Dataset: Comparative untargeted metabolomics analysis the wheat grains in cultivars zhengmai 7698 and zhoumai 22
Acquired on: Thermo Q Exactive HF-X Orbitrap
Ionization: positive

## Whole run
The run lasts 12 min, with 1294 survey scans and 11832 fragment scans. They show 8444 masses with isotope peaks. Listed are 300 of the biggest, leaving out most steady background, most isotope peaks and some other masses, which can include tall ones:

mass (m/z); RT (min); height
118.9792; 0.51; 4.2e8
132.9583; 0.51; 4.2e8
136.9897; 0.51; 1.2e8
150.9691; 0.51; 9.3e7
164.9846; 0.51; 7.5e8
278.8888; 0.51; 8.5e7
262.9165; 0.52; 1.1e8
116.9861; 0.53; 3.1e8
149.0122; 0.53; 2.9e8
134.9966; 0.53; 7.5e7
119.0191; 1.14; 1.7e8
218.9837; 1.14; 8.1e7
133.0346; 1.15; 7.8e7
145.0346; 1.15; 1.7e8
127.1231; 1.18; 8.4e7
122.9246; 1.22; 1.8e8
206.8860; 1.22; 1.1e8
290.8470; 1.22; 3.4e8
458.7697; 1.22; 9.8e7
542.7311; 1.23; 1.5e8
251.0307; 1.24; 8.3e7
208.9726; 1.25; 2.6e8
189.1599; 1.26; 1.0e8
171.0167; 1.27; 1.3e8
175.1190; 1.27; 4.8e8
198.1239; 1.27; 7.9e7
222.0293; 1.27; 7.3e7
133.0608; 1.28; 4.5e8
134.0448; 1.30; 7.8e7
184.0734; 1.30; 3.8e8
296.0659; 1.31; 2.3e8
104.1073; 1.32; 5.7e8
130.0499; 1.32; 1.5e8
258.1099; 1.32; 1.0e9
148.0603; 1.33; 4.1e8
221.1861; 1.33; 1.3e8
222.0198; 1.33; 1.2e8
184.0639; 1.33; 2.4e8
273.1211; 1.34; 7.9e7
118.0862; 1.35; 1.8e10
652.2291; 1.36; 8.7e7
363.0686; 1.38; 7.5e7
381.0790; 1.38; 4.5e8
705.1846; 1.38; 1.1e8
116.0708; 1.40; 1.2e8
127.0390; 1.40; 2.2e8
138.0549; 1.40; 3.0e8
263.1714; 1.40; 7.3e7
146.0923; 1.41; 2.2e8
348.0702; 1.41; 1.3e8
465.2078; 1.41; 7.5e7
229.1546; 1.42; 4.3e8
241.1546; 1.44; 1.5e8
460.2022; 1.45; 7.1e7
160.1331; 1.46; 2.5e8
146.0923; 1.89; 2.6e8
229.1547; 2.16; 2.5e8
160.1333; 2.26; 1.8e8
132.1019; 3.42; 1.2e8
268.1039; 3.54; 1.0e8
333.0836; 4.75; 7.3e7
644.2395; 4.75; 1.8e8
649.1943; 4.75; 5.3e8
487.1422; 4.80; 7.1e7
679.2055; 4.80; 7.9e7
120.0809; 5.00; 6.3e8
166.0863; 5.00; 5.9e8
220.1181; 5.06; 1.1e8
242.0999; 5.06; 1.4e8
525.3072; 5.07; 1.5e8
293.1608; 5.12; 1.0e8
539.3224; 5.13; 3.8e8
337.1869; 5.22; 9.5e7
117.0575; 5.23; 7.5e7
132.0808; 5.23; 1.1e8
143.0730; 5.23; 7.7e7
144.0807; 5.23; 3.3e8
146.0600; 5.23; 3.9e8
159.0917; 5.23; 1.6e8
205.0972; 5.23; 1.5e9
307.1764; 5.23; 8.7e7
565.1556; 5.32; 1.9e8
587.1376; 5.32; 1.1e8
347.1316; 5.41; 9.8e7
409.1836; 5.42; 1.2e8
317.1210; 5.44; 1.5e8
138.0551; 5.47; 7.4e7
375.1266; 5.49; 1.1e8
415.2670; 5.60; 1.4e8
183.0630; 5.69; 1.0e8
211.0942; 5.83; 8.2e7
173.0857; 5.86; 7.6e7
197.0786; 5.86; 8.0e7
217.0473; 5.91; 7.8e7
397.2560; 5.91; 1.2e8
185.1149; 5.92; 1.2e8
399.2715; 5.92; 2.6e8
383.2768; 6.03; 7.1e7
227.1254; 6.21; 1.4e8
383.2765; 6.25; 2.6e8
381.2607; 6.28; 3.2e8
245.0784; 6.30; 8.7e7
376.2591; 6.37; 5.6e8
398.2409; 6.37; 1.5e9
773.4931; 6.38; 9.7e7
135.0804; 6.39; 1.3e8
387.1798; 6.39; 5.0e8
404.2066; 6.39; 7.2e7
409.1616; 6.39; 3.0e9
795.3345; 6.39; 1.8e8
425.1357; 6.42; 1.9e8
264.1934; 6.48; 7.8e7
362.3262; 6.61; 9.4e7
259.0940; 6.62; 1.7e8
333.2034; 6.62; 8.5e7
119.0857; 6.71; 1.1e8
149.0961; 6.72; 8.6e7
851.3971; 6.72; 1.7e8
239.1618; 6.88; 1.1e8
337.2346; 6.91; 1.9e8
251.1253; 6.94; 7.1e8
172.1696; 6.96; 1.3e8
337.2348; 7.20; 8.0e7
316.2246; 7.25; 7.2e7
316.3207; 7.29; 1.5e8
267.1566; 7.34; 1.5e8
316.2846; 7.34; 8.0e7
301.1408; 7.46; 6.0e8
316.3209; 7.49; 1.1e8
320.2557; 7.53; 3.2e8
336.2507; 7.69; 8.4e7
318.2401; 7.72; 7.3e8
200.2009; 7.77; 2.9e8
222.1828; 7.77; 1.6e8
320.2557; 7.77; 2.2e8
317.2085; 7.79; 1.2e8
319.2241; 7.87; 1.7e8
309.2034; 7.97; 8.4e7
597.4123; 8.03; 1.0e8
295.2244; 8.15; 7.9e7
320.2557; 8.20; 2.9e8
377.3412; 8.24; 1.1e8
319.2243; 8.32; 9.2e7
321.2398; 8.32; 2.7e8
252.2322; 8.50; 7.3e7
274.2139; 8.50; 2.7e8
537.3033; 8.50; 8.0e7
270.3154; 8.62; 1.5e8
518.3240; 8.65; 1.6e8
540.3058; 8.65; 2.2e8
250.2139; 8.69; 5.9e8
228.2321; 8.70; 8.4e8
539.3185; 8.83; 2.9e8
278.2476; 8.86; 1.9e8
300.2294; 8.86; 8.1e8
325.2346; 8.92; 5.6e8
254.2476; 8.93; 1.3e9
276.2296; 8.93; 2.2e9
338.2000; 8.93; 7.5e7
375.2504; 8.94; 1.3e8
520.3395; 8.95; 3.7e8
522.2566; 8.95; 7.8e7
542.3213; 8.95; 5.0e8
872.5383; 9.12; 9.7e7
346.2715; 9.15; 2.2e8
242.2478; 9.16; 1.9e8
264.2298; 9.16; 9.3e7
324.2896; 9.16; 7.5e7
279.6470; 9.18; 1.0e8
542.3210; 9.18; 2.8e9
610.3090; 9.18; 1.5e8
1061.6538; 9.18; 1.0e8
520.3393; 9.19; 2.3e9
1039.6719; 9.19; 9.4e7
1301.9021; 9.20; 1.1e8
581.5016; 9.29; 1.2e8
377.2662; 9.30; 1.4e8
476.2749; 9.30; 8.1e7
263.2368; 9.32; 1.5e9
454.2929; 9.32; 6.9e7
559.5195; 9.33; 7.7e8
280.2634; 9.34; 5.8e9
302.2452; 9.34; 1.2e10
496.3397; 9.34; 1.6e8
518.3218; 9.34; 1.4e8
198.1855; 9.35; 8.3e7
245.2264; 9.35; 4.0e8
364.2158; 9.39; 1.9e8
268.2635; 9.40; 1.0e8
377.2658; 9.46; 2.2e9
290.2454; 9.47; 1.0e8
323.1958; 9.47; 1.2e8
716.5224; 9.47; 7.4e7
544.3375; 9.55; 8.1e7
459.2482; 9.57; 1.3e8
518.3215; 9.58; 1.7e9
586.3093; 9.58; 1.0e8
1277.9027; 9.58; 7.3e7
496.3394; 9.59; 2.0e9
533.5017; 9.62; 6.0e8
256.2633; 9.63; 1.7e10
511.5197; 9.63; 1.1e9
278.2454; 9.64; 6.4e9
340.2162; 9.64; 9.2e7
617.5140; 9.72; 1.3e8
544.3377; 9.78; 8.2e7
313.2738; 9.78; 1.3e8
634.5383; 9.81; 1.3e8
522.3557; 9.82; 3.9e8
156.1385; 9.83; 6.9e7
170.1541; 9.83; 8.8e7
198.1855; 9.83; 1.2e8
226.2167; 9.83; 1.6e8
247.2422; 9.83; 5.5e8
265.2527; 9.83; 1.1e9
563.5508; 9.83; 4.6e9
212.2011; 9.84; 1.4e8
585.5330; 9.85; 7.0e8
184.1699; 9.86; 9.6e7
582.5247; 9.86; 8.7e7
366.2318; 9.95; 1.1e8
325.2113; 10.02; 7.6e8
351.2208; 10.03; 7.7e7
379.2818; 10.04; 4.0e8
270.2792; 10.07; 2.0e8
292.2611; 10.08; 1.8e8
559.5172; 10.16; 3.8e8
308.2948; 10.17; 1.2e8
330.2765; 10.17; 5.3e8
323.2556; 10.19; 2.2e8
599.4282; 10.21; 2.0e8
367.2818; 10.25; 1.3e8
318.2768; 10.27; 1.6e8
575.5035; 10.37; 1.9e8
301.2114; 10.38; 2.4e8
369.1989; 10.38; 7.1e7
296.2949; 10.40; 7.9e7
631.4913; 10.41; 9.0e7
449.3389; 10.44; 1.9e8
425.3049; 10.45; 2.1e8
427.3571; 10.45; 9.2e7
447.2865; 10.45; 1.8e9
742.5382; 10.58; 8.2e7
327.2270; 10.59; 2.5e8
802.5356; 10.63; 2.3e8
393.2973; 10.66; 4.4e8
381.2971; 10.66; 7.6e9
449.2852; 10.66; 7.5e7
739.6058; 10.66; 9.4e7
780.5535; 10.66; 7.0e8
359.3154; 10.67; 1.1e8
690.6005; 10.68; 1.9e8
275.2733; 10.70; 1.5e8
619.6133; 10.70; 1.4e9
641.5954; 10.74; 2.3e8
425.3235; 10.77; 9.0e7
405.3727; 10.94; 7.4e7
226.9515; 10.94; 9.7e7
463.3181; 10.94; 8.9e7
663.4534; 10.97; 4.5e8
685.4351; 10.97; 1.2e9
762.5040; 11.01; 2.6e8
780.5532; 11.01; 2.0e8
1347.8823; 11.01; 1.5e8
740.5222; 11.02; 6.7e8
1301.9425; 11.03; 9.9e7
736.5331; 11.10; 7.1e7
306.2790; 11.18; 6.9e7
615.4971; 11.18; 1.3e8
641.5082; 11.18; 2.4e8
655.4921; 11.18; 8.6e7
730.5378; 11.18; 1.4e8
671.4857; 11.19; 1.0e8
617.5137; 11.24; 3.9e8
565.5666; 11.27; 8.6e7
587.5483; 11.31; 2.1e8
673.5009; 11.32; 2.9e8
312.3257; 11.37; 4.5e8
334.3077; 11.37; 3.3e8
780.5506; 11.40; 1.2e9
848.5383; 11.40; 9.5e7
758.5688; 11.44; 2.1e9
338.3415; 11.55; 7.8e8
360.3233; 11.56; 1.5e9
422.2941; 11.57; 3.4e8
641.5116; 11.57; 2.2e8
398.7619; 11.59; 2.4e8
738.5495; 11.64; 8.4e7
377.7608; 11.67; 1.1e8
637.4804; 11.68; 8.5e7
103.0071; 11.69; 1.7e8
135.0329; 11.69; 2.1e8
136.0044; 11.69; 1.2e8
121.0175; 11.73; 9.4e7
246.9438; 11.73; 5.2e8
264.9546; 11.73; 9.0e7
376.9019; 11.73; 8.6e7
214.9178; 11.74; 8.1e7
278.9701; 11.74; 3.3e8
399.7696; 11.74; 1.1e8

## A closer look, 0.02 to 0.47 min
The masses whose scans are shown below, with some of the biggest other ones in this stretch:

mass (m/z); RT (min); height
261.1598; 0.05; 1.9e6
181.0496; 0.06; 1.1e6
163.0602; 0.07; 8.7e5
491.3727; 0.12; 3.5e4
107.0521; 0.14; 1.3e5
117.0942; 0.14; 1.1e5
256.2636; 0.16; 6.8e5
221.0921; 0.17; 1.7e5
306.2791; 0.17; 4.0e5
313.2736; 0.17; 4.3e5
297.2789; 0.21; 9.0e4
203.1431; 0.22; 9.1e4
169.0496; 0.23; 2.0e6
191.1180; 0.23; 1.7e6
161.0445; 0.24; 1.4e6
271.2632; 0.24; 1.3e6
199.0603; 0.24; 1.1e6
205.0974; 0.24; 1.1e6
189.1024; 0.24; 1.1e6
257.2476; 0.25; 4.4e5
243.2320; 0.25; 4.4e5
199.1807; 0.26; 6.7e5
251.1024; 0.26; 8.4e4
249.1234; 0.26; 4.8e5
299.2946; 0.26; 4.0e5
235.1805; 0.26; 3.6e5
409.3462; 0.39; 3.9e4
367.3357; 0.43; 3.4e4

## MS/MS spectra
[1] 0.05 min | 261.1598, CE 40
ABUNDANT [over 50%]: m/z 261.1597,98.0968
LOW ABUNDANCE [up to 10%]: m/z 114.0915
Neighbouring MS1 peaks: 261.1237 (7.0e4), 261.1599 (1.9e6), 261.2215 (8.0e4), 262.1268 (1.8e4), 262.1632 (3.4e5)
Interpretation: C15H21N2O2+; most likely C15H20N2O2 as [M+H]+. No structure assigned. Confidence 0.89.
Annotated peaks:
  m/z 261.1597 C15H21N2O2+ precursor
  m/z 114.0915 C6H12NO+ loss of C9H9NO
  m/z 98.0968 C6H12N+ loss of C9H9NO2
Chance of each structure for C15H20N2O2 [M+H]+:
  Baptifoline, O=c1cccc2n1CC1CC2CN2CCC(O)CC12 (0.10)
  O=c1cccc2n1CC1CC2CN2CCCCC12O (0.06)
  something else (0.84)

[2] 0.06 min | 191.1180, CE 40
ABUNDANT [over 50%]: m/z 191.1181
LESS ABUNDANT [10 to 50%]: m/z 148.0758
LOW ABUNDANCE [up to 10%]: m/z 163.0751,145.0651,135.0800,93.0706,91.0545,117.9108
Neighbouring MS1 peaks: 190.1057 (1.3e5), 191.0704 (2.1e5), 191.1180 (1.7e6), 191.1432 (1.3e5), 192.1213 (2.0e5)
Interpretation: Composition C11H15N2O+; not identified further. May be an in-source fragment. Confidence 1.00.
Annotated peaks:
  m/z 191.1181 C11H15N2O+ precursor
  m/z 148.0758 C9H10NO+ loss of C2H5N
  m/z 145.0651 C10H9O+ loss of CH6N2
  m/z 135.0800 C9H11O+ loss of C2H4N2
  m/z 93.0706 C7H9+ loss of C4H6N2O
  m/z 91.0545 C7H7+ loss of C4H8N2O

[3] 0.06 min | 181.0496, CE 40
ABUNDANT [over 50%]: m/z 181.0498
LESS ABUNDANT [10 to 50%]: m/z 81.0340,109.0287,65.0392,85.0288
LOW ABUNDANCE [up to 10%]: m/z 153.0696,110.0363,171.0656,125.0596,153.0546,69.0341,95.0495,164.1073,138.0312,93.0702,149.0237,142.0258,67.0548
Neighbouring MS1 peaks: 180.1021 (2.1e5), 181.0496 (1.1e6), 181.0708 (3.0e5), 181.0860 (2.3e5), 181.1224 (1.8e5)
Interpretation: Composition C9H9O4+; not identified further. Confidence 1.00.
Annotated peaks:
  m/z 181.0498 C9H9O4+ precursor
  m/z 153.0546 C8H9O3+ loss of CO
  m/z 149.0237 C8H5O3+ loss of CH4O
  m/z 142.0258 C6H6O4+•
  m/z 138.0312 C7H6O3+•
  m/z 125.0596 C7H9O2+ loss of C2O2
  m/z 110.0363 C6H6O2+•
  m/z 109.0287 C6H5O2+ loss of C3H4O2
  m/z 95.0495 C6H7O+ loss of C3H2O3
  m/z 93.0702 C7H9+ loss of C2O4
  m/z 85.0288 C4H5O2+ loss of C5H4O2
  m/z 81.0340 C5H5O+ loss of C4H4O3
  m/z 69.0341 C4H5O+ loss of C5H4O3
  m/z 67.0548 C5H7+ loss of C4H2O4
  m/z 65.0392 C5H5+ loss of C4H4O4

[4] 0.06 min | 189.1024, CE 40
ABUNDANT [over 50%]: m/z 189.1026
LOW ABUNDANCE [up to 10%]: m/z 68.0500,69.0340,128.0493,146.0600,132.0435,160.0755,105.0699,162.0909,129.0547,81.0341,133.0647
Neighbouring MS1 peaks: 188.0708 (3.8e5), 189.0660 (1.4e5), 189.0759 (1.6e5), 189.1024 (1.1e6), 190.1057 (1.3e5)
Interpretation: Tentative composition C11H13N2O+. Confidence 0.83.
Annotated peaks:
  m/z 189.1026 C11H13N2O+ precursor
  m/z 162.0909 C10H12NO+ loss of HCN
  m/z 160.0755 C10H10NO+ loss of CH3N
  m/z 146.0600 C9H8NO+ loss of C2H5N
  m/z 133.0647 C9H9O+ loss of C2H4N2
  m/z 128.0493 C9H6N+ loss of C2H7NO
  m/z 105.0699 C8H9+ loss of C3H4N2O
  m/z 81.0341 C5H5O+ loss of C6H8N2
  m/z 69.0340 C4H5O+ loss of C7H8N2
  m/z 68.0500 C4H6N+ loss of C7H7NO

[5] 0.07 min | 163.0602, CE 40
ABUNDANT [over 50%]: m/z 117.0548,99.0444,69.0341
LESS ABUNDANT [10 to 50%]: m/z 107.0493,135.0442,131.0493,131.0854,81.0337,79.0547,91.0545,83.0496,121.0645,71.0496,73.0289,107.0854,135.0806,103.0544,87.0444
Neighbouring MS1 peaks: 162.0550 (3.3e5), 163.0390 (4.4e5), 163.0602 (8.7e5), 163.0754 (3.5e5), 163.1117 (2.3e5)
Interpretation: Composition C6H11O5+; not identified further. Confidence 0.99.
Annotated peaks:
  m/z 117.0548 C5H9O3+ loss of CH2O2
  m/z 99.0444 C5H7O2+ loss of CH2O2 + H2O
  m/z 87.0444 C4H7O2+ loss of C2H4O3
  m/z 83.0496 C5H7O+ loss of CH4O4
  m/z 81.0337 C5H5O+
  m/z 73.0289 C3H5O2+ loss of C3H6O3
  m/z 71.0496 C4H7O+ loss of C2H4O4
  m/z 69.0341 C4H5O+ loss of C2H6O4

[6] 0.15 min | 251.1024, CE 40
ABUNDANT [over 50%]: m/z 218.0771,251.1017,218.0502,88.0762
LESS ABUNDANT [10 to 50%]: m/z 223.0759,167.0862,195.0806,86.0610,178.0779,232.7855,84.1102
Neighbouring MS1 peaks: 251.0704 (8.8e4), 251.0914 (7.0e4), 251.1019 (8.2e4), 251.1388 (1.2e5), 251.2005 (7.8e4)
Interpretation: Tentative composition C12H15N2O4+. This ion alone may not settle the call. Much of the strong signal is not assigned to this ion. The spectrum may be mixed.

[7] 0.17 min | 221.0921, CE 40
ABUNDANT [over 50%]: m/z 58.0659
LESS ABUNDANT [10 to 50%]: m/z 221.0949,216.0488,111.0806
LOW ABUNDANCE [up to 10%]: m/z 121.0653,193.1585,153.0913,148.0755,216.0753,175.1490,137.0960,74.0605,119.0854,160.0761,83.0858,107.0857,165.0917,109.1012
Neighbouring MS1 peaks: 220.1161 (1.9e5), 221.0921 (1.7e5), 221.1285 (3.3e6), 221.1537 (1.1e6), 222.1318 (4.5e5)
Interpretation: C11H13N2O3+; most likely C11H12N2O3 as [M+H]+. No structure assigned. Confidence 0.77. The spectrum may be mixed.
Annotated peaks:
  m/z 221.0949 C11H13N2O3+ precursor
  m/z 165.0917 C10H13O2+ loss of CN2O
  m/z 160.0761 C10H10NO+ loss of CH3NO2
  m/z 153.0913 C9H13O2+ loss of C2N2O
  m/z 148.0755 C9H10NO+ loss of C2H3NO2
  m/z 137.0960 C9H13O+ loss of C2N2O2
  m/z 121.0653 C8H9O+ loss of C3H4N2O2
  m/z 119.0854 C9H11+ loss of C2H2N2O3
  m/z 111.0806 C7H11O+ loss of C4H2N2O2
  m/z 109.1012 C8H13+ loss of C3N2O3
  m/z 107.0857 C8H11+ loss of C3H2N2O3
  m/z 74.0605 C3H8NO+ loss of C8H5NO2
  m/z 58.0659 C3H8N+ loss of C8H5NO3

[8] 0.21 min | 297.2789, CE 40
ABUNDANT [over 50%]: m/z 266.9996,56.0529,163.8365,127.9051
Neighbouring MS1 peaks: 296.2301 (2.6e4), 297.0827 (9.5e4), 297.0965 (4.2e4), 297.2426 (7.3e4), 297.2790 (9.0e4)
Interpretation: Tentative composition C19H37O2+. Much of the strong signal is not assigned to this ion. The spectrum may be mixed.

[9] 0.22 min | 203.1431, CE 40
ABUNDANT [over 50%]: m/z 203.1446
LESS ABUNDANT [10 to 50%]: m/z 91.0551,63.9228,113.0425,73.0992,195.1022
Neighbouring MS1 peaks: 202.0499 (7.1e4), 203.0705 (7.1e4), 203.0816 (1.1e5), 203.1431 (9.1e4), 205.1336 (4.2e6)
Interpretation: Tentative composition C14H19O+. This ion alone may not settle the call. The spectrum may be mixed.

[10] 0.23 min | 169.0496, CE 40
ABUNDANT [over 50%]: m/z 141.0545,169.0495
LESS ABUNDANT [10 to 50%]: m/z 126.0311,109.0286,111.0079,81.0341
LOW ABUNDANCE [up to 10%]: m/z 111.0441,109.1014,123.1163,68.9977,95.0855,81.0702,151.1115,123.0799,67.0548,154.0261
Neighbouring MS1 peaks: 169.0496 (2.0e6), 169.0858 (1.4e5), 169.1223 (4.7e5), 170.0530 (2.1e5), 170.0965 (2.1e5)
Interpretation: Composition C8H9O4+; not identified further. Confidence 1.00.
Annotated peaks:
  m/z 169.0495 C8H9O4+ precursor
  m/z 141.0545 C7H9O3+ loss of CO
  m/z 126.0311 C6H6O3+•
  m/z 111.0441 C6H7O2+ loss of C2H2O2
  m/z 111.0079 C5H3O3+ loss of C3H6O
  m/z 109.0286 C6H5O2+ loss of C2H4O2
  m/z 81.0702 C6H9+ loss of C2O4
  m/z 81.0341 C5H5O+ loss of C3H4O3
  m/z 68.9977 C3HO2+ loss of C5H8O2

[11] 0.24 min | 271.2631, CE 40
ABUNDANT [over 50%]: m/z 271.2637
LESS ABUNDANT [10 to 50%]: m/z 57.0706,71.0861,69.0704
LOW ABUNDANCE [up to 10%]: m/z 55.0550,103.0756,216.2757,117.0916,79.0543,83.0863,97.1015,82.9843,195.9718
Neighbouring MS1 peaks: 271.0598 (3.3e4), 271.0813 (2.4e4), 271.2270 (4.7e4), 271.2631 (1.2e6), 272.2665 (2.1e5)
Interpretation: C17H35O2+; most likely C17H34O2 as [M+H]+. No structure assigned. Confidence 0.96. Class: Fatty Acyls.
Annotated peaks:
  m/z 271.2637 C17H35O2+ precursor
  m/z 117.0916 C6H13O2+ loss of C11H22
  m/z 103.0756 C5H11O2+ loss of C12H24
  m/z 97.1015 C7H13+ loss of C10H22O2
  m/z 83.0863 C6H11+ loss of C11H24O2
  m/z 79.0543 C6H7+
  m/z 71.0861 C5H11+
  m/z 69.0704 C5H9+
  m/z 57.0706 C4H9+
  m/z 55.0550 C4H7+

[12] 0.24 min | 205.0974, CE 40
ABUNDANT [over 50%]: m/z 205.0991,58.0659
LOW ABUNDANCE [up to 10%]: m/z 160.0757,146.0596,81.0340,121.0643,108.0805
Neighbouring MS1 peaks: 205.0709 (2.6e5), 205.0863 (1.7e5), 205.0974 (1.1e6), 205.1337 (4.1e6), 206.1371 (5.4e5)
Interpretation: Composition C11H13N2O2+; not identified further. Confidence 0.95.
Annotated peaks:
  m/z 205.0991 C11H13N2O2+ precursor
  m/z 160.0757 C10H10NO+ loss of CH3NO
  m/z 58.0659 C3H8N+ loss of C8H5NO2

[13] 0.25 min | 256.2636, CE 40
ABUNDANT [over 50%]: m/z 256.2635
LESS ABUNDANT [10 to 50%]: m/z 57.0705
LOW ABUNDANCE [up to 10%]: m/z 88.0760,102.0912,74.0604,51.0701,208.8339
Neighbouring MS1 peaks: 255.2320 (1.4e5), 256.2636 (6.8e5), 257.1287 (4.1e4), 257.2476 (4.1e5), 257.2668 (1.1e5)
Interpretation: C16H34NO+; most likely C16H33NO as [M+H]+. No structure assigned. Confidence 0.94.
Annotated peaks:
  m/z 256.2635 C16H34NO+ precursor
  m/z 102.0912 C5H12NO+ loss of C11H22
  m/z 88.0760 C4H10NO+ loss of C12H24
  m/z 74.0604 C3H8NO+ loss of C13H26
  m/z 57.0705 C4H9+ loss of C12H25NO
Chance of each structure for C16H33NO [M+H]+:
  Palmitamide, CCCCCCCCCCCCCCCC(N)=O (0.42)
  4-Dodecylmorpholine, CCCCCCCCCCCCN1CCOCC1 (0.04)
  something else (0.54)

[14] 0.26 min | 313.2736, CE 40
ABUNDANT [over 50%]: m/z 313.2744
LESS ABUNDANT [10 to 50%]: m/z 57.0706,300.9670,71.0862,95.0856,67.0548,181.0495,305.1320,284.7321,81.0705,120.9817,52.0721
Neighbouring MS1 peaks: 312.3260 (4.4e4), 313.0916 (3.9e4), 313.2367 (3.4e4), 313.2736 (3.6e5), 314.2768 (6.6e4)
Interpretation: Composition C19H37O3+; not identified further. Confidence 0.98.
Annotated peaks:
  m/z 313.2744 C19H37O3+ precursor
  m/z 95.0856 C7H11+
  m/z 81.0705 C6H9+
  m/z 71.0862 C5H11+
  m/z 67.0548 C5H7+
  m/z 57.0706 C4H9+

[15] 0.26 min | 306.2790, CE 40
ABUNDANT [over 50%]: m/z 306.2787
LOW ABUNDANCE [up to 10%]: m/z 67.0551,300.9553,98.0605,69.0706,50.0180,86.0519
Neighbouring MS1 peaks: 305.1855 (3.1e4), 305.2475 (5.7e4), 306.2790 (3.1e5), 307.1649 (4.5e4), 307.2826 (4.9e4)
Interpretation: Composition C20H36NO+; not identified further. Confidence 0.95.
Annotated peaks:
  m/z 306.2787 C20H36NO+ precursor
  m/z 98.0605 C5H8NO+
  m/z 69.0706 C5H9+
  m/z 67.0551 C5H7+
Chance of each structure for C20H35NO [M+H]+:
  Clavepictine B, CCCCCCC=CC=CC1CCCC2CCC(O)C(C)N12 (0.20)
  something else (0.80)

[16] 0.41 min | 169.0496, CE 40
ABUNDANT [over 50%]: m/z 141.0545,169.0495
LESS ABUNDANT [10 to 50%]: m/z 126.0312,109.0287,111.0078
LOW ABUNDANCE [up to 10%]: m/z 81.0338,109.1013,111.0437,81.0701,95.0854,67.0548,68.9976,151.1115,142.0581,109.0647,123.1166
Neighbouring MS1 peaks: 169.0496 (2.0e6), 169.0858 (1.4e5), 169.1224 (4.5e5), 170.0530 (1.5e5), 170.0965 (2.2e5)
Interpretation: C8H9O4+; most likely C8H8O4 as [M+H]+. No structure assigned. Confidence 0.82.
Annotated peaks:
  m/z 169.0495 C8H9O4+ precursor
  m/z 141.0545 C7H9O3+ loss of CO
  m/z 126.0312 C6H6O3+•
  m/z 111.0437 C6H7O2+ loss of C2H2O2
  m/z 111.0078 C5H3O3+ loss of C3H6O
  m/z 109.0287 C6H5O2+ loss of C2H4O2
  m/z 81.0701 C6H9+ loss of C2O4
  m/z 81.0338 C5H5O+ loss of C3H4O3
  m/z 68.9976 C3HO2+ loss of C5H8O2
  m/z 67.0548 C5H7+ loss of C3H2O4

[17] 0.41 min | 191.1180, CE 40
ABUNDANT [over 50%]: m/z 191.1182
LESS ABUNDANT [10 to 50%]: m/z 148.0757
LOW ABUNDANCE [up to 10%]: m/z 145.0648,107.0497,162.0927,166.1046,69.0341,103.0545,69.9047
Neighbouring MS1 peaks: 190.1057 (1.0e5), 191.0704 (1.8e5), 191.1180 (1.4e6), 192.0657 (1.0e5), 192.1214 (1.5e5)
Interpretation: Composition C11H15N2O+; not identified further. May be an in-source fragment. Confidence 1.00.
Annotated peaks:
  m/z 191.1182 C11H15N2O+ precursor
  m/z 162.0927 C10H12NO+ loss of CH3N
  m/z 148.0757 C9H10NO+ loss of C2H5N
  m/z 145.0648 C10H9O+ loss of CH6N2
  m/z 107.0497 C7H7O+ loss of C4H8N2
  m/z 103.0545 C8H7+ loss of C3H8N2O
  m/z 69.0341 C4H5O+ loss of C7H10N2

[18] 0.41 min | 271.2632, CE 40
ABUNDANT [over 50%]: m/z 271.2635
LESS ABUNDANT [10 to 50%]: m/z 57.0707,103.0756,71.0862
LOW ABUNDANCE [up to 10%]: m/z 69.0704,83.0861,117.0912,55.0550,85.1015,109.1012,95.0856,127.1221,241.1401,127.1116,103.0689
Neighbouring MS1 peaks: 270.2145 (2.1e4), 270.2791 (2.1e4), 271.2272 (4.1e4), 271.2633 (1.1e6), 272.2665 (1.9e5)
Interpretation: C17H35O2+; most likely C17H34O2 as [M+H]+. No structure assigned. Confidence 0.96.
Annotated peaks:
  m/z 271.2635 C17H35O2+ precursor
  m/z 127.1116 C8H15O+ loss of C9H20O
  m/z 117.0912 C6H13O2+ loss of C11H22
  m/z 109.1012 C8H13+
  m/z 103.0756 C5H11O2+ loss of C12H24
  m/z 95.0856 C7H11+
  m/z 85.1015 C6H13+ loss of C11H22O2
  m/z 83.0861 C6H11+ loss of C11H24O2
  m/z 71.0862 C5H11+
  m/z 69.0704 C5H9+
  m/z 57.0707 C4H9+
  m/z 55.0550 C4H7+

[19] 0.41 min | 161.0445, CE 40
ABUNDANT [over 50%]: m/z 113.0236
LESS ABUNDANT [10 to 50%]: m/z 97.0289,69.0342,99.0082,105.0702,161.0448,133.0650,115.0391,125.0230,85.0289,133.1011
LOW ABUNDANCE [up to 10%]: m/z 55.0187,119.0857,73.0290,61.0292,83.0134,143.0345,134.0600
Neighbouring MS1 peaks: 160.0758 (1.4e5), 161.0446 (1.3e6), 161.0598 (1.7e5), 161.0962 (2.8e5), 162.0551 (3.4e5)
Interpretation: Composition C6H9O5+; not identified further. Confidence 1.00.
Annotated peaks:
  m/z 161.0448 C6H9O5+ precursor
  m/z 143.0345 C6H7O4+ loss of H2O
  m/z 125.0230 C6H5O3+ loss of 2 H2O
  m/z 115.0391 C5H7O3+ loss of CH2O2
  m/z 113.0236 C5H5O3+ loss of CH4O2
  m/z 99.0082 C4H3O3+ loss of C2H6O2
  m/z 97.0289 C5H5O2+ loss of CH2O2 + H2O
  m/z 85.0289 C4H5O2+ loss of C2H4O3
  m/z 83.0134 C4H3O2+ loss of C2H6O3
  m/z 73.0290 C3H5O2+ loss of C3H4O3
  m/z 69.0342 C4H5O+ loss of C2H4O4
  m/z 61.0292 C2H5O2+ loss of C4H4O3
  m/z 55.0187 C3H3O+ loss of C3H6O4

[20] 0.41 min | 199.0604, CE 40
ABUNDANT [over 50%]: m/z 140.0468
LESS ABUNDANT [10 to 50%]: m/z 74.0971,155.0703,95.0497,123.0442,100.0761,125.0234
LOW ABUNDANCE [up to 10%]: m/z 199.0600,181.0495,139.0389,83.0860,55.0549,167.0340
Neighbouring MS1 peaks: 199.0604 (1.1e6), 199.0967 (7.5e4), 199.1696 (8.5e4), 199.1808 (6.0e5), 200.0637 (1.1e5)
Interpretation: Neutral formula C9H10O5 ([M+H]+); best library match Syringic acid, SMILES COc1cc(C(=O)O)cc(OC)c1O. No standard was run, so an isomer is possible.
Annotated peaks:
  m/z 199.0600 C9H11O5+ precursor
  m/z 181.0495 C9H9O4+ loss of H2O
  m/z 167.0340 C8H7O4+ loss of CH4O
  m/z 155.0703 C8H11O3+ loss of CO2
  m/z 140.0468 C7H8O3+•
  m/z 125.0234 C6H5O3+ loss of C3H6O2
  m/z 123.0442 C7H7O2+ loss of C2H4O3
  m/z 95.0497 C6H7O+ loss of C3H4O4

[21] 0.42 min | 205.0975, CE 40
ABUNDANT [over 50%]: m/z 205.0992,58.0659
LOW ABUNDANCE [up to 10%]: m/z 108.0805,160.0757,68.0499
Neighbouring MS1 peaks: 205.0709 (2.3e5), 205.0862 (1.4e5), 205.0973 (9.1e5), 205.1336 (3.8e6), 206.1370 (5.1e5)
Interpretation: Composition C11H13N2O2+; not identified further. Confidence 0.95.
Annotated peaks:
  m/z 205.0992 C11H13N2O2+ precursor
  m/z 58.0659 C3H8N+ loss of C8H5NO2

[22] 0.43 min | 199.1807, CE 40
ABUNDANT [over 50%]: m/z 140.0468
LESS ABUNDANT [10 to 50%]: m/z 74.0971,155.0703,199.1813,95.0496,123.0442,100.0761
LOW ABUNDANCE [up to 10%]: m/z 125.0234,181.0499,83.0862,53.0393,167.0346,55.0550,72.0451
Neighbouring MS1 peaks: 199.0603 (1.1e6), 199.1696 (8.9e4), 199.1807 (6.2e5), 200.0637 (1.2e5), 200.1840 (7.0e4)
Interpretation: C11H23N2O+; most likely C11H22N2O as [M+H]+. No structure assigned. Much of the strong signal is not assigned to this ion. The spectrum may be mixed.

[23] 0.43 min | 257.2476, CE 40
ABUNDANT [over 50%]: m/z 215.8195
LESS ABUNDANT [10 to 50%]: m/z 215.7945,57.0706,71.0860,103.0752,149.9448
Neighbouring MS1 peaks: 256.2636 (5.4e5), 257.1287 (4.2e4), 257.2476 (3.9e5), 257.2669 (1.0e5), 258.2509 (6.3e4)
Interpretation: Tentative composition C16H33O2+. Much of the strong signal is not assigned to this ion.

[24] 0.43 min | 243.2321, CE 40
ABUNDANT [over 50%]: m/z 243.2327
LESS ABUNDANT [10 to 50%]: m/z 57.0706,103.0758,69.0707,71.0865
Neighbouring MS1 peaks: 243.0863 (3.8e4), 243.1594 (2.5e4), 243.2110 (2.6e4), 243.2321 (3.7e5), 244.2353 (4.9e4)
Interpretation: C15H31O2+; most likely C15H30O2 as [M+H]+. No structure assigned. Confidence 1.00.
Annotated peaks:
  m/z 243.2327 C15H31O2+ precursor
  m/z 103.0758 C5H11O2+ loss of C10H20
  m/z 71.0865 C5H11+ loss of C10H20O2
  m/z 69.0707 C5H9+ loss of C10H22O2
  m/z 57.0706 C4H9+ loss of C11H22O2
Chance of each structure for C15H30O2 [M+H]+:
  Methyl tetradecanoate, CCCCCCCCCCCCCC(=O)OC (0.22)
  Pentadecanoic acid, CCCCCCCCCCCCCCC(=O)O (0.06)
  something else (0.72)

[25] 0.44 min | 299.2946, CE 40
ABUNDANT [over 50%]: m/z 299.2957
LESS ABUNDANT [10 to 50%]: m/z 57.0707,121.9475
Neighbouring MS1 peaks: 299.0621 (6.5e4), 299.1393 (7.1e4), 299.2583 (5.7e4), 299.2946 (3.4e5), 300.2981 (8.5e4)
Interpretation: Composition C19H39O2+; not identified further. A better scan would help confirm this. Confidence 0.98.
Annotated peaks:
  m/z 299.2957 C19H39O2+ precursor
  m/z 57.0707 C4H9+
Chance of each structure for C19H38O2 [M+H]+:
  Methyl stearate, CCCCCCCCCCCCCCCCCC(=O)OC (0.47)
  FA 19:0, CCCCCCCCCCCCCCCCCCC(=O)O (0.08)
  something else (0.45)

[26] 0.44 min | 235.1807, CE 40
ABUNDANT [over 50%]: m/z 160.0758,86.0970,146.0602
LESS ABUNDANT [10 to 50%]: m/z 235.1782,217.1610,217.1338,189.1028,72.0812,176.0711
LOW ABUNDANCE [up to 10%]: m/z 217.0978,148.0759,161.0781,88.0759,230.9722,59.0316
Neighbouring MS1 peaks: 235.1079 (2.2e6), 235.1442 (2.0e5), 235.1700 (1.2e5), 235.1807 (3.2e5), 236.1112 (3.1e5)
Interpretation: Tentative composition C14H23N2O+. The spectrum may be mixed.

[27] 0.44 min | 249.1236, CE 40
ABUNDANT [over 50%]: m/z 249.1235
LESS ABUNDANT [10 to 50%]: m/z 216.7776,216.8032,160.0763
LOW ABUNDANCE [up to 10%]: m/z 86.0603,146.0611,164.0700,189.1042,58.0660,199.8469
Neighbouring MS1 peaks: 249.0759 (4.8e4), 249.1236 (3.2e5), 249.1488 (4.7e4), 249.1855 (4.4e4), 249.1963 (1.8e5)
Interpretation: Composition C13H17N2O3+; not identified further. A better scan would help confirm this. The spectrum may be mixed.

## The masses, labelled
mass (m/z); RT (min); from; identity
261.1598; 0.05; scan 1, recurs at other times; probably C15H20N2O2 [M+H]+ (perhaps background, or a peak's tail)
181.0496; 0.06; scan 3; C9H9O4+
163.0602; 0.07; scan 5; C6H11O5+
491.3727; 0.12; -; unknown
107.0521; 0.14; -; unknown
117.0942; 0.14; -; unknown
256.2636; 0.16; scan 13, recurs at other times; probably C16H33NO [M+H]+ (perhaps background, or a peak's tail)
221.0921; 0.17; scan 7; probably C11H12N2O3 [M+H]+ (the spectrum may be mixed)
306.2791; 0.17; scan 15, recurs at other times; C20H36NO+ (perhaps background, or a peak's tail)
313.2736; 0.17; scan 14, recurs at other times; C19H37O3+ (perhaps background, or a peak's tail)
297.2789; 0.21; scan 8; tentatively C19H37O2+ (the spectrum may be mixed)
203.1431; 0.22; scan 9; tentatively C14H19O+ (the spectrum may be mixed)
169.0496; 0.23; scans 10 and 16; probably C8H8O4 [M+H]+
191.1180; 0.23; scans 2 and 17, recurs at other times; C11H15N2O+ (perhaps background, or a peak's tail)
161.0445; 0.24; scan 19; C6H9O5+
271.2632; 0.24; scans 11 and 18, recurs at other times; probably C17H34O2 [M+H]+ (perhaps background, or a peak's tail)
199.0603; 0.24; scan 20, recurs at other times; putatively Syringic acid, C9H10O5 [M+H]+ (perhaps background, or a peak's tail)
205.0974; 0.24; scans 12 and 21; C11H13N2O2+
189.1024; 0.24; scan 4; tentatively C11H13N2O+
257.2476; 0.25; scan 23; tentatively C16H33O2+ (the spectrum may be mixed)
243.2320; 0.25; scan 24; probably C15H30O2 [M+H]+
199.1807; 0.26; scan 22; probably C11H22N2O [M+H]+ (the spectrum may be mixed)
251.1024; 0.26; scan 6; tentatively C12H15N2O4+ (the spectrum may be mixed)
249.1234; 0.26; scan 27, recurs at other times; probably C13H17N2O3+ (the spectrum may be mixed) (perhaps background, or a peak's tail)
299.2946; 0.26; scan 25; probably C19H39O2+
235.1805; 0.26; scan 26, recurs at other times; tentatively C14H23N2O+ (the spectrum may be mixed) (perhaps background, or a peak's tail)
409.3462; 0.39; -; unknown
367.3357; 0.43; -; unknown